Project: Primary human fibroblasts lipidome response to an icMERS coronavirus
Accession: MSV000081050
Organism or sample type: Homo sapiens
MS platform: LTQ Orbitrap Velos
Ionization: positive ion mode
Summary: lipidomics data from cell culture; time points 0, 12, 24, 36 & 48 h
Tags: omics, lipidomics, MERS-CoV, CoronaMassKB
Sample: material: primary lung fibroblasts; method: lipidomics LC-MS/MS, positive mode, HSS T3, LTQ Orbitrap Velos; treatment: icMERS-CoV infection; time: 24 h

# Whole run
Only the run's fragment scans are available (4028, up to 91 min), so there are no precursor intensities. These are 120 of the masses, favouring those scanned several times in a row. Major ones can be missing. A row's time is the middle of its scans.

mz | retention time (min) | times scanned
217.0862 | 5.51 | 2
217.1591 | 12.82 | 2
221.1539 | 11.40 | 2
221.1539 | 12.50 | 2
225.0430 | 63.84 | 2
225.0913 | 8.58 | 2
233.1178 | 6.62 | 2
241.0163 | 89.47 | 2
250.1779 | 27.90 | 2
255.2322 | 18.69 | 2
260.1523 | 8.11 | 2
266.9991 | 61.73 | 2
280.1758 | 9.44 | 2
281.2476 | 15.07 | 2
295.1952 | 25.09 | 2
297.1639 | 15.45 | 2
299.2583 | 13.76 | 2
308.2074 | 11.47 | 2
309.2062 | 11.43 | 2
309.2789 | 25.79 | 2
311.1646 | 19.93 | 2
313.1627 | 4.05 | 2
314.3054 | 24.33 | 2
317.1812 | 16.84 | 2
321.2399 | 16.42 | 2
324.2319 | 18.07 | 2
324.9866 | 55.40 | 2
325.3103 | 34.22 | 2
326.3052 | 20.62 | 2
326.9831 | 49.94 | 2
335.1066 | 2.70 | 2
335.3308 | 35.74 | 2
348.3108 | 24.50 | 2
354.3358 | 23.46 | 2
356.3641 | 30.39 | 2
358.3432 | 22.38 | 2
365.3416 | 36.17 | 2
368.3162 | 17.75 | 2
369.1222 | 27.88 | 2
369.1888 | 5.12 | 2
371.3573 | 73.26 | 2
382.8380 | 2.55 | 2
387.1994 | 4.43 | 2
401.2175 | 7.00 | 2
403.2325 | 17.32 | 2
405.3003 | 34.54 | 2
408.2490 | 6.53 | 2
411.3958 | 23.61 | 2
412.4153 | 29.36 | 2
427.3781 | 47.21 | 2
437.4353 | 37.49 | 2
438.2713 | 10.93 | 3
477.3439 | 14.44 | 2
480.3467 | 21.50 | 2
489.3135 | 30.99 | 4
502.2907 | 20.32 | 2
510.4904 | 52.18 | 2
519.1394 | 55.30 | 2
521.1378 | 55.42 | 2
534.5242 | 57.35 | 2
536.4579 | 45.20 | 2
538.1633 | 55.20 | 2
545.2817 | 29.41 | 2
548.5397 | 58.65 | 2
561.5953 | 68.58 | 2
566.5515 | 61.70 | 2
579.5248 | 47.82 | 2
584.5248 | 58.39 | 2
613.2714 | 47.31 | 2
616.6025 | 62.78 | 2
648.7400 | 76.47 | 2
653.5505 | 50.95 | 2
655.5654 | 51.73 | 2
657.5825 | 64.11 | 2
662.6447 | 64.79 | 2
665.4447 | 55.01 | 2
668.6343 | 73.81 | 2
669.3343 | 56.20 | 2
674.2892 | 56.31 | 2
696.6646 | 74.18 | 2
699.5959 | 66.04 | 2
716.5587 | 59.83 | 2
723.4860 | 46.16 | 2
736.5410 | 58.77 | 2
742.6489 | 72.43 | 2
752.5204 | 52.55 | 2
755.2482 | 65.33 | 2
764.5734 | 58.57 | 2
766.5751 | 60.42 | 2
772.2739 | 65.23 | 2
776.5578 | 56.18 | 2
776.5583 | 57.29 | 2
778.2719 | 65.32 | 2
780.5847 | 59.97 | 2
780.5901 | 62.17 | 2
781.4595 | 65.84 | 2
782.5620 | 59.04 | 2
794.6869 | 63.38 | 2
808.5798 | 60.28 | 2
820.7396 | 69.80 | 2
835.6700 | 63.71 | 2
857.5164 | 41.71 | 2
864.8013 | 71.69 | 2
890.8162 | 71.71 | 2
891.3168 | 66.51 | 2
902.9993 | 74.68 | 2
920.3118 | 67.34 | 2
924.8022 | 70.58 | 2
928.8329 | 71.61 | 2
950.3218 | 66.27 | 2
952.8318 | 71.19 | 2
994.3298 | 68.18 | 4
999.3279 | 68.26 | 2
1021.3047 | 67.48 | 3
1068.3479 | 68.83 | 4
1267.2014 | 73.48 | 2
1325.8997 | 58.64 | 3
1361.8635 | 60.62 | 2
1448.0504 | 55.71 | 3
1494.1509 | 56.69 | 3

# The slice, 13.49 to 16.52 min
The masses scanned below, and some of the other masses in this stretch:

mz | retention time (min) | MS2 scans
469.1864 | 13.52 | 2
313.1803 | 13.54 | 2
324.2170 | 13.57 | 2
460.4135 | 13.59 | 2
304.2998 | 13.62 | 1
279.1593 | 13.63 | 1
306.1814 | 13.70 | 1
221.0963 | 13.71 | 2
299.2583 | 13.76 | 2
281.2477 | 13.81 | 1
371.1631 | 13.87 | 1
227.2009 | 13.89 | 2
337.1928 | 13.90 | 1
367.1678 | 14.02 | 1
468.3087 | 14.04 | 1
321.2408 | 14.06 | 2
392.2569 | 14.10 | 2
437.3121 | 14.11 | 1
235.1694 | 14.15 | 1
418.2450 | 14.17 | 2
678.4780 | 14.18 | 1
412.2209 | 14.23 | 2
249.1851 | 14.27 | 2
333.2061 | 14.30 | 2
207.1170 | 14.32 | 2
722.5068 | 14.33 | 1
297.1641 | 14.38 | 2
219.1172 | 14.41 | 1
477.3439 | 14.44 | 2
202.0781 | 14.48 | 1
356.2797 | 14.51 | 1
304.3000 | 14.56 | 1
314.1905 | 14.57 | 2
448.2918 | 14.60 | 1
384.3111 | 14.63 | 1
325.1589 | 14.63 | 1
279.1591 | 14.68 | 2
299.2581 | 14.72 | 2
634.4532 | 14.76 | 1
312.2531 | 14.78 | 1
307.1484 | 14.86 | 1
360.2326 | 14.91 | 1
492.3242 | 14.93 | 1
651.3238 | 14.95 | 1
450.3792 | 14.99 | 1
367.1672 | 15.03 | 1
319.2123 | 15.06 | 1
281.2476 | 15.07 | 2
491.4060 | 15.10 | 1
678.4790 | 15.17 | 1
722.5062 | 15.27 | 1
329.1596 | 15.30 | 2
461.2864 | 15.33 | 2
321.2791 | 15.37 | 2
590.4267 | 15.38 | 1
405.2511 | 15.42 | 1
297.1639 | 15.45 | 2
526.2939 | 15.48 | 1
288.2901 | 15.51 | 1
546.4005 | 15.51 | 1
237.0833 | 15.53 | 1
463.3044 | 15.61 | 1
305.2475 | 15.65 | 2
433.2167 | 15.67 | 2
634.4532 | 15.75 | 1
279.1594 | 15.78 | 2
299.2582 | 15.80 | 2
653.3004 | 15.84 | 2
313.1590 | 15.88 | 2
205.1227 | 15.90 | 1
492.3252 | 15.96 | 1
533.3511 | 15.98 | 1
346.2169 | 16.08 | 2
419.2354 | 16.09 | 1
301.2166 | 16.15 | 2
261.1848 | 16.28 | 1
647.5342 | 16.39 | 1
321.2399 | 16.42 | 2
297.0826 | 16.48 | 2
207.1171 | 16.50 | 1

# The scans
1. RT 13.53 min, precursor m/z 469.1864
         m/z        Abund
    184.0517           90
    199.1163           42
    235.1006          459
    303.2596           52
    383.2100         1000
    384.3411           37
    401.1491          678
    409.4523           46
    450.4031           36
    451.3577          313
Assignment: Ion formula probably C26H29O8+. This scan alone may not settle the call. Some main peaks are unassigned, so the spectrum may be mixed.

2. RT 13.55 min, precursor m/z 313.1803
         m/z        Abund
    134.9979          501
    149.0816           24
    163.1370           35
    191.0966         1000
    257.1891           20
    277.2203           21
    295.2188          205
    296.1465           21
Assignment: The ion is C20H25O3+. This scan alone may not settle the call. Some main peaks are unassigned, so the spectrum may be mixed.

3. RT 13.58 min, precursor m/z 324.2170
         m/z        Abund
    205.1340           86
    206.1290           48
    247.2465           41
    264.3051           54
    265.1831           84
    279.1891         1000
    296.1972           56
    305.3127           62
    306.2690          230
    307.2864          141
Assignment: Ion formula probably C18H30NO4+. Some main peaks are unassigned, so the spectrum may be mixed.

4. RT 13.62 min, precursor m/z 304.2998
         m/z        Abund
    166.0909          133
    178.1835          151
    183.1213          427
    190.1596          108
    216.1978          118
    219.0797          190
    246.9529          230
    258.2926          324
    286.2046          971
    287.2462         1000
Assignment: Ion formula probably C21H38N+. Some main peaks are unassigned, so the spectrum may be mixed.

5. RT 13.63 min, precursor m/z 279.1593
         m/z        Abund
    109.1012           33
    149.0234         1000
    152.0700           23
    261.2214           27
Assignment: [M+H]+ of C16H22O4; a weak lead is Dibutyl phthalate, CCCCOC(=O)c1ccccc1C(=O)OCCCC or something close to it. Estimated probability 0.51.
Fragment ions: m/z 149.0234 C8H5O3+

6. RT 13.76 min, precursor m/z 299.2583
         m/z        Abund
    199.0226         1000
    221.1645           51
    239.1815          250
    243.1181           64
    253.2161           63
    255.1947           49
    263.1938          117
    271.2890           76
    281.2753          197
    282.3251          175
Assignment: Ion formula probably C18H35O3+. Some main peaks are unassigned, so the spectrum may be mixed.

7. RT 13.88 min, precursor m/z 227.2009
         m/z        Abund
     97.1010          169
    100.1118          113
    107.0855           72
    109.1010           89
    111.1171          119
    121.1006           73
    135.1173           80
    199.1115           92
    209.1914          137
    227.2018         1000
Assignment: The ion is C14H27O2+. This ion alone may not settle the call.

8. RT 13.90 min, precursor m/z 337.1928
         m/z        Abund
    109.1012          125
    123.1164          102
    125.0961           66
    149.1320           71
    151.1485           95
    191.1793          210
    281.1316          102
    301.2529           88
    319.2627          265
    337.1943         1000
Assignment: Low-mass fragments fit 151.1485 C11H19+, 149.1320 C11H17+, 125.0961 C8H13O+, 123.1164 C9H15+, 109.1012 C8H13+. No formula scored well. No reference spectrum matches.

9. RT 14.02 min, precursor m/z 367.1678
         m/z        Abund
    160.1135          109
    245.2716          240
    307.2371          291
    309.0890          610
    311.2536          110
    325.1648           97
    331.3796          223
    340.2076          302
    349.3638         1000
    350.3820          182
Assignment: Ion formula probably C24H24NaO2+. This ion alone may not settle the call. Some main peaks are unassigned, so the spectrum may be mixed.

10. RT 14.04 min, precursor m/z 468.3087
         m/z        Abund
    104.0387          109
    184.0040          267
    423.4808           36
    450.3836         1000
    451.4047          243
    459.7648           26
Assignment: Ion formula probably C22H47NO7P+. Some main peaks are unassigned, so the spectrum may be mixed.

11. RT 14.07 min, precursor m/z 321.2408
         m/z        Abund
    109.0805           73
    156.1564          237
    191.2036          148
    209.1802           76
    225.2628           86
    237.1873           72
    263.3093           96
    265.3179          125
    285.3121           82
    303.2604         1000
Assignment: Ion formula probably C18H34NaO3+. This ion alone may not settle the call. Some main peaks are unassigned, so the spectrum may be mixed.

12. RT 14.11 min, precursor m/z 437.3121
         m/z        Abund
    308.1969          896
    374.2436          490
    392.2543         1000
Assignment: Ion formula probably C23H41N4O4+. Estimated probability 0.54.
Fragment ions: m/z 392.2543 C21H34N3O4+ (C2H7N lost); m/z 374.2436 C21H32N3O3+; m/z 308.1969 C16H26N3O3+

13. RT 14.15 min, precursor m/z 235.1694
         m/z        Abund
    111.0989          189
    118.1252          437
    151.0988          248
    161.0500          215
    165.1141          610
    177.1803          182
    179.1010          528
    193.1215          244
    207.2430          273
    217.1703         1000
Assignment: The ion is C15H23O2+. This scan alone may not settle the call. Some main peaks are unassigned, so the spectrum may be mixed.

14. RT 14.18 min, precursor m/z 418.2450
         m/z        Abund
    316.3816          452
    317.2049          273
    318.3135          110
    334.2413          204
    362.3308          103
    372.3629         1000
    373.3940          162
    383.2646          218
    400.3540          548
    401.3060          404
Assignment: The ion is C21H32N5O4+. This scan alone may not settle the call. Some main peaks are unassigned, so the spectrum may be mixed.

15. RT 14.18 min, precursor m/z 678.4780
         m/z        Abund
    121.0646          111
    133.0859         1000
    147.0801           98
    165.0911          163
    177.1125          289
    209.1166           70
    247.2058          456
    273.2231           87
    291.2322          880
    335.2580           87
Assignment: [M+NH4]+ of C35H64O11; a weak lead is CCCCCCCCCc1ccc(OCCOCCOCCOCCOCCOCCOCCOCCOCCOCCO)cc1 or something close to it. Estimated probability 0.52. Class: Phenol ethers.
Fragment ions: m/z 335.2580 C21H35O3+; m/z 291.2322 C19H31O2+; m/z 247.2058 C17H27O+; m/z 209.1166 C12H17O3+; m/z 177.1125 C8H17O4+; m/z 165.0911 C10H13O2+; m/z 147.0801 C10H11O+; m/z 133.0859 C6H13O3+; m/z 121.0646 C8H9O+
Candidates for C35H64O11 [M+NH4]+, with the chance of each: CCCCCCCCCc1ccc(OCCOCCOCCOCCOCCOCCOCCOCCOCCOCCO)cc1: 34%; CC(C)CC(C)CC(C)c1ccc(OCCOCCOCCOCCOCCOCCOCCOCCOCCOCCO)cc1: 6%; CCC(C)CCC(CC)c1ccc(OCCOCCOCCOCCOCCOCCOCCOCCOCCOCCO)cc1: 6%; CCCCCCC(C)(C)c1ccc(OCCOCCOCCOCCOCCOCCOCCOCCOCCOCCO)cc1: 4%; CC(C)CCCCCCc1ccc(OCCOCCOCCOCCOCCOCCOCCOCCOCCOCCO)cc1: 3%; none of these: 47%

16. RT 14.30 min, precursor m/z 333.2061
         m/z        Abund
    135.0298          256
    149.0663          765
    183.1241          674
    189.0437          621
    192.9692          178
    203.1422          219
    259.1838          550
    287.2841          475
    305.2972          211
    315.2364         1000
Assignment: Ion formula probably C20H29O4+. This scan alone may not settle the call. Some main peaks are unassigned, so the spectrum may be mixed.

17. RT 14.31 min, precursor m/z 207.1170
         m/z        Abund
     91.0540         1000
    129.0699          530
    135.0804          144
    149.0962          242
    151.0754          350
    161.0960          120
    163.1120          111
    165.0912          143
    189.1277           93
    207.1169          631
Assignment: Ion formula probably C16H15+. Estimated probability 0.51.
Fragment ions: m/z 207.1169 C16H15+ precursor; m/z 129.0699 C10H9+ (C6H6 lost); m/z 91.0540 C7H7+

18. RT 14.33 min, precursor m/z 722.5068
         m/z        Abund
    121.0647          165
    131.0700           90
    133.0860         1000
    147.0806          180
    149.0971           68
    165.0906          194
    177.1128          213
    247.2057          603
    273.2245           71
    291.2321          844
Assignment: [M+NH4]+ of C37H68O12; a weak lead is CCCCCCCCCc1ccc(OCCOCCOCCOCCOCCOCCOCCOCCOCCOCCOCCO)cc1 or something close to it. Estimated probability 0.52.
Fragment ions: m/z 291.2321 C19H31O2+; m/z 247.2057 C17H27O+; m/z 177.1128 C8H17O4+; m/z 165.0906 C10H13O2+; m/z 149.0971 C10H13O+; m/z 147.0806 C10H11O+; m/z 133.0860 C6H13O3+; m/z 131.0700 C6H11O3+; m/z 121.0647 C8H9O+
Candidates for C37H68O12 [M+NH4]+, with the chance of each: CCCCCCCCCc1ccc(OCCOCCOCCOCCOCCOCCOCCOCCOCCOCCOCCO)cc1: 39%; CCCCCCC(C)(C)c1ccc(OCCOCCOCCOCCOCCOCCOCCOCCOCCOCCOCCO)cc1: 5%; CCC(C)CCC(CC)c1ccc(OCCOCCOCCOCCOCCOCCOCCOCCOCCOCCOCCO)cc1: 5%; CCCCCC(C)(CC)c1ccc(OCCOCCOCCOCCOCCOCCOCCOCCOCCOCCOCCO)cc1: 4%; none of these: 47%

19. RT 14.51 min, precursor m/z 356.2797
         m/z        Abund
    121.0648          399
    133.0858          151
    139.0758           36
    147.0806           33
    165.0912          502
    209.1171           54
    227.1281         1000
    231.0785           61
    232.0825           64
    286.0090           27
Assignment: [M+NH4]+ of C20H34O4; best candidate, uncertain: CC(C)(C)CC(C)(C)c1ccc(OCCOCCOCCO)cc1. Estimated probability 0.65.
Fragment ions: m/z 227.1281 C12H19O4+; m/z 165.0912 C10H13O2+; m/z 121.0648 C8H9O+
Candidates for C20H34O4 [M+NH4]+, with the chance of each: CC(C)(C)CC(C)(C)c1ccc(OCCOCCOCCO)cc1: 65%; CCCCCC(C)(C)c1ccc(OCCOCCOCCO)cc1: 6%; none of these: 29%

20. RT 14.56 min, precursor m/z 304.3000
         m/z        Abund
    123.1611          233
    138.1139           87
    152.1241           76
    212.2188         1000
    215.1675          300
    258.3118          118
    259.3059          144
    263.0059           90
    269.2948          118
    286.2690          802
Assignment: Ion formula probably C21H38N+. Some main peaks are unassigned, so the spectrum may be mixed.

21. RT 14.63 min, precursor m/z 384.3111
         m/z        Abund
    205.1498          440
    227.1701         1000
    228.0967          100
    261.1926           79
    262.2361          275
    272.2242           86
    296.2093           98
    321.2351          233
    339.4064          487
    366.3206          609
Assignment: The ion is C22H42NO4+. This scan alone may not settle the call. Some main peaks are unassigned, so the spectrum may be mixed.

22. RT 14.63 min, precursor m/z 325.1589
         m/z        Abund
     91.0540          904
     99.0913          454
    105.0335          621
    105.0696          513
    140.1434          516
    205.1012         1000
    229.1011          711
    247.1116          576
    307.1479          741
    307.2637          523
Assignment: Ion formula probably C24H21O+. Estimated probability 0.78.
Fragment ions: m/z 307.1479 C24H19+ (H2O lost); m/z 247.1116 C18H15O+ (C6H6 lost); m/z 229.1011 C18H13+ (C6H8O lost); m/z 205.1012 C16H13+; m/z 105.0696 C8H9+; m/z 105.0335 C7H5O+; m/z 91.0540 C7H7+

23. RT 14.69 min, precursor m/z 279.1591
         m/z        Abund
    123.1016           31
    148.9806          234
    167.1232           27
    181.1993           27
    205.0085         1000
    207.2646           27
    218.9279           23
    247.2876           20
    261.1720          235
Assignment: The ion is C16H23O4+. This scan alone may not settle the call. Some main peaks are unassigned, so the spectrum may be mixed.

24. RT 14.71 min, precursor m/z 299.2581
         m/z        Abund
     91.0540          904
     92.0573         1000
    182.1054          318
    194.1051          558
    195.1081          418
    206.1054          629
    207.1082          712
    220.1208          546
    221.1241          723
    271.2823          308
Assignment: Ion formula probably C18H35O3+. This scan alone may not settle the call.

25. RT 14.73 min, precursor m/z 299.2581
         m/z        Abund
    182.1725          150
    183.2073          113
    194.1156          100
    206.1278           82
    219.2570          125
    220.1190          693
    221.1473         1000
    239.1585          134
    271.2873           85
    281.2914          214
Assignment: Ion formula probably C18H35O3+. Some main peaks are unassigned, so the spectrum may be mixed.

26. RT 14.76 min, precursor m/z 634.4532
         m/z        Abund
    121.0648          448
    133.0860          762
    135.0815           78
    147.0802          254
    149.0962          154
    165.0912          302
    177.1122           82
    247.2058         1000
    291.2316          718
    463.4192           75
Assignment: [M+NH4]+ of C33H60O10; best candidate, uncertain: Nonoxynol-9, CCCCCCCCCc1ccc(OCCOCCOCCOCCOCCOCCOCCOCCOCCO)cc1. Estimated probability 0.64.
Fragment ions: m/z 291.2316 C19H31O2+; m/z 247.2058 C17H27O+; m/z 177.1122 C8H17O4+; m/z 165.0912 C10H13O2+; m/z 149.0962 C10H13O+; m/z 147.0802 C10H11O+; m/z 133.0860 C6H13O3+; m/z 121.0648 C8H9O+
Candidates for C33H60O10 [M+NH4]+, with the chance of each: Nonoxynol-9, CCCCCCCCCc1ccc(OCCOCCOCCOCCOCCOCCOCCOCCOCCO)cc1: 64%; CCC(C)CC(C)(CC)c1ccc(OCCOCCOCCOCCOCCOCCOCCOCCOCCO)cc1: 6%; CCC(C)CCC(CC)c1ccc(OCCOCCOCCOCCOCCOCCOCCOCCOCCO)cc1: 5%; CCCCCCC(C)(C)c1ccc(OCCOCCOCCOCCOCCOCCOCCOCCOCCO)cc1: 4%; none of these: 21%

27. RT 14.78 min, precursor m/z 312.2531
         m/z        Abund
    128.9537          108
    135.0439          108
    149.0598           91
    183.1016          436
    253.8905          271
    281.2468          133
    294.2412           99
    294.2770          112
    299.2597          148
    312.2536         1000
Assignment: The ion is C18H34NO3+. This scan alone may not settle the call.

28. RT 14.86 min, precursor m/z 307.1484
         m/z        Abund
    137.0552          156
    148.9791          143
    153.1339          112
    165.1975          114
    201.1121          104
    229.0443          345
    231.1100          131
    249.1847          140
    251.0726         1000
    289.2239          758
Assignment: Ion formula probably C24H19+. This scan alone may not settle the call. Some main peaks are unassigned, so the spectrum may be mixed.

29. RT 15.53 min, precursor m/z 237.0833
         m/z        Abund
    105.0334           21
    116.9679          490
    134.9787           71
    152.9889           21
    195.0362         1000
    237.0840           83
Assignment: Reads as inorganic or metal-containing ion. Estimated probability 0.93.

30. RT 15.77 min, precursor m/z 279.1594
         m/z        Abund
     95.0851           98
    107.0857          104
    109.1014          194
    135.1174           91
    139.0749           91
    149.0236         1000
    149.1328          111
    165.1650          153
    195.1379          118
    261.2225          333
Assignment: Ion C16H23O4+, likely [M+H]+ of C16H22O4; structure open. Estimated probability 0.89. Class: Benzene and substituted derivatives.
Fragment ions: m/z 195.1379 C12H19O2+ (C4H4O2 lost); m/z 149.1328 C11H17+; m/z 149.0236 C8H5O3+; m/z 139.0749 C8H11O2+; m/z 135.1174 C10H15+; m/z 109.1014 C8H13+; m/z 107.0857 C8H11+; m/z 95.0851 C7H11+
Candidates for C16H22O4 [M+H]+, with the chance of each: Dibutyl phthalate, CCCCOC(=O)c1ccccc1C(=O)OCCCC: 13%; Diisobutyl phthalate, CC(C)COC(=O)c1ccccc1C(=O)OCC(C)C: 3%; none of these: 84%

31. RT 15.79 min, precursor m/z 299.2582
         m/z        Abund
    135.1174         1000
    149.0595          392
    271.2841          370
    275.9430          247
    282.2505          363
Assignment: Ion formula probably C18H35O3+.

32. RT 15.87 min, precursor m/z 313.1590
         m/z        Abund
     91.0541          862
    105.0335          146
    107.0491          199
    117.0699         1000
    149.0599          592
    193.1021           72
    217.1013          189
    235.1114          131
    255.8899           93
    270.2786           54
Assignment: Ion formula probably C23H21O+. This spectrum alone may not be enough to confirm it. Estimated probability 0.71.
Fragment ions: m/z 235.1114 C17H15O+ (C6H6 lost); m/z 217.1013 C17H13+ (C6H8O lost); m/z 193.1021 C15H13+; m/z 117.0699 C9H9+; m/z 107.0491 C7H7O+; m/z 105.0335 C7H5O+; m/z 91.0541 C7H7+
Candidates for C23H20O [M+H]+, with the chance of each: 1,3,5-triphenylpent-4-en-1-one, O=C(CC(C=Cc1ccccc1)c1ccccc1)c1ccccc1: 11%; none of these: 89%

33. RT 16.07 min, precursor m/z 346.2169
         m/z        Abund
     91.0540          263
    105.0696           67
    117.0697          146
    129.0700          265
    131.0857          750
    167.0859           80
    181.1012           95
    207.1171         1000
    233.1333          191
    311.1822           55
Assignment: Ion formula probably C24H28NO+. Estimated probability 0.82.
Fragment ions: m/z 233.1333 C18H17+; m/z 207.1171 C16H15+; m/z 181.1012 C14H13+; m/z 167.0859 C13H11+; m/z 131.0857 C10H11+; m/z 129.0700 C10H9+; m/z 117.0697 C9H9+; m/z 105.0696 C8H9+; m/z 91.0540 C7H7+

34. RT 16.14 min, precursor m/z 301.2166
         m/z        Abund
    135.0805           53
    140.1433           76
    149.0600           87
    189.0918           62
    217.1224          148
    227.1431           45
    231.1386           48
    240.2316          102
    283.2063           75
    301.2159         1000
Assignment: Ion C20H29O2+, likely [M+H]+ of C20H28O2; structure open. This scan alone may not settle the call. Estimated probability 0.74.
Fragment ions: m/z 301.2159 C20H29O2+ precursor; m/z 283.2063 C20H27O+ (H2O lost); m/z 231.1386 C15H19O2+ (C5H10 lost); m/z 227.1431 C16H19O+ (C4H10O lost); m/z 217.1224 C14H17O2+ (C6H12 lost); m/z 189.0918 C12H13O2+; m/z 149.0600 C9H9O2+; m/z 135.0805 C9H11O+

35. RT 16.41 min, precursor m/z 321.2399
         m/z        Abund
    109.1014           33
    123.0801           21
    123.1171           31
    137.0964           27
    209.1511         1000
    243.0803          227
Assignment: Ion formula probably C18H34NaO3+. Estimated probability 0.53.
Fragment ions: m/z 209.1511 C11H22NaO2+

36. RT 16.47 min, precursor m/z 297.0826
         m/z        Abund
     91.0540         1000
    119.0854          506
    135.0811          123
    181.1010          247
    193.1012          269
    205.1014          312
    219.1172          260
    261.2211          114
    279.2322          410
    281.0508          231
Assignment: Low-mass fragments fit 119.0854 C9H11+, 91.0540 C7H7+. No formula scored well. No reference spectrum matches.

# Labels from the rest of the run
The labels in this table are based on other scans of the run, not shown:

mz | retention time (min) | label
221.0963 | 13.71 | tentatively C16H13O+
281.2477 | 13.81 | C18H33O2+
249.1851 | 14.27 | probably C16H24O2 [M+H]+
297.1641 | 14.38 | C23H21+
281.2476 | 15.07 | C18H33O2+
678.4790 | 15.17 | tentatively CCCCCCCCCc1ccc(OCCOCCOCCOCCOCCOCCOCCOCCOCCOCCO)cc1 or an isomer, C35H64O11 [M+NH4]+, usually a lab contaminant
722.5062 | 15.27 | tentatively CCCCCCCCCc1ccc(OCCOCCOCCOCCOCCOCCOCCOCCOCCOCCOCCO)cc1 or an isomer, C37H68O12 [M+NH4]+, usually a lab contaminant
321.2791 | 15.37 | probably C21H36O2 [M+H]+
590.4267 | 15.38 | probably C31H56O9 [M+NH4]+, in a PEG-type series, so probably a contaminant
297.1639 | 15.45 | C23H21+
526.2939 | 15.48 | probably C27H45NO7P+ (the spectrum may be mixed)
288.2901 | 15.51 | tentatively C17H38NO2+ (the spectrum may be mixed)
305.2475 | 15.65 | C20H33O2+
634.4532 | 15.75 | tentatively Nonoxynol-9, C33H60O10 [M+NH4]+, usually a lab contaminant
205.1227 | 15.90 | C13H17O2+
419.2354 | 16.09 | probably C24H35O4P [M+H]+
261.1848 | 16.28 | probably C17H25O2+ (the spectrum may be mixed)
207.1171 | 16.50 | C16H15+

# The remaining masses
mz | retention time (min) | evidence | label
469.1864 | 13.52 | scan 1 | tentatively C26H29O8+ (the spectrum may be mixed)
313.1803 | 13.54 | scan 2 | probably C20H25O3+ (the spectrum may be mixed)
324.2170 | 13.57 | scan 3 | tentatively C18H30NO4+ (the spectrum may be mixed)
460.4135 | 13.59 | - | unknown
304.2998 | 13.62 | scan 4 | tentatively C21H38N+ (the spectrum may be mixed)
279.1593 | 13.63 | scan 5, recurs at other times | tentatively Dibutyl phthalate or an isomer, C16H22O4 [M+H]+, usually a lab contaminant (perhaps background, or a peak's tail)
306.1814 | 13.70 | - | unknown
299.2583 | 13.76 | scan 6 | tentatively C18H35O3+ (the spectrum may be mixed)
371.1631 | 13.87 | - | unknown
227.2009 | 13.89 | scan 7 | probably C14H27O2+
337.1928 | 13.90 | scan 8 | unknown
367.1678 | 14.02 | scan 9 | tentatively C24H24NaO2+ (the spectrum may be mixed)
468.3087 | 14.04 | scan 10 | tentatively C22H47NO7P+ (the spectrum may be mixed)
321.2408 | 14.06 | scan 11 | tentatively C18H34NaO3+ (the spectrum may be mixed)
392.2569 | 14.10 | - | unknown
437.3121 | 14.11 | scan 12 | tentatively C23H41N4O4+
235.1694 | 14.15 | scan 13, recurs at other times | probably C15H23O2+ (the spectrum may be mixed) (perhaps background, or a peak's tail)
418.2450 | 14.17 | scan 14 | probably C21H32N5O4+ (the spectrum may be mixed)
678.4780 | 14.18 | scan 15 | tentatively CCCCCCCCCc1ccc(OCCOCCOCCOCCOCCOCCOCCOCCOCCOCCO)cc1 or an isomer, C35H64O11 [M+NH4]+, usually a lab contaminant
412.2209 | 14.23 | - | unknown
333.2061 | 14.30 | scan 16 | tentatively C20H29O4+ (the spectrum may be mixed)
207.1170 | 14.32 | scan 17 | tentatively C16H15+
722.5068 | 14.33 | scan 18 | tentatively CCCCCCCCCc1ccc(OCCOCCOCCOCCOCCOCCOCCOCCOCCOCCOCCO)cc1 or an isomer, C37H68O12 [M+NH4]+, usually a lab contaminant
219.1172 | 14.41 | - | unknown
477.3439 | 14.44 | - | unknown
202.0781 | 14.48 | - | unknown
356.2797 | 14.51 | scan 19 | tentatively CC(C)(C)CC(C)(C)c1ccc(OCCOCCOCCO)cc1, C20H34O4 [M+NH4]+, usually a lab contaminant
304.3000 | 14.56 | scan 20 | tentatively C21H38N+ (the spectrum may be mixed)
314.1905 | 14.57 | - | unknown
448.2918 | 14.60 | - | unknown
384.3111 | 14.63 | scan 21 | probably C22H42NO4+ (the spectrum may be mixed)
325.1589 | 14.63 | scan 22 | tentatively C24H21O+
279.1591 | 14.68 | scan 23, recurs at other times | probably C16H23O4+ (the spectrum may be mixed) (perhaps background, or a peak's tail)
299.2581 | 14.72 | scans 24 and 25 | tentatively C18H35O3+
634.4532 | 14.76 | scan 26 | tentatively Nonoxynol-9, C33H60O10 [M+NH4]+, usually a lab contaminant
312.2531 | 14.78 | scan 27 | probably C18H34NO3+
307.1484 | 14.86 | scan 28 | tentatively C24H19+ (the spectrum may be mixed)
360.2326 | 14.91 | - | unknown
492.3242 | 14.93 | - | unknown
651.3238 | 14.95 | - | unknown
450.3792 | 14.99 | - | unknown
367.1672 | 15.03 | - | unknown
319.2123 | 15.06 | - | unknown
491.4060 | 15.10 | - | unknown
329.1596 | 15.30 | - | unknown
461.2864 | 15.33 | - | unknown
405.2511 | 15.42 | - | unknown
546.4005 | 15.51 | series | likely a PEG-type polymer or detergent, one of a series with steps of C2H4O
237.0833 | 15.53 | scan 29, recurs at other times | probably an inorganic or metal-containing ion (perhaps background, or a peak's tail)
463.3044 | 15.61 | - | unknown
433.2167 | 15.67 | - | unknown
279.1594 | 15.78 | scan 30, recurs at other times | probably C16H22O4 [M+H]+ (perhaps background, or a peak's tail)
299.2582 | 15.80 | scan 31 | tentatively C18H35O3+
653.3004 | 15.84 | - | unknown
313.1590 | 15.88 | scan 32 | tentatively C23H21O+
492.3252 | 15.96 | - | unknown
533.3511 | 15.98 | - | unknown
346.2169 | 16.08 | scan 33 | tentatively C24H28NO+
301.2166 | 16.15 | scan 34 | probably C20H28O2 [M+H]+
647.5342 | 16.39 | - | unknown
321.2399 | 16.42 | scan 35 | tentatively C18H34NaO3+
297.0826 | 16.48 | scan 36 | unknown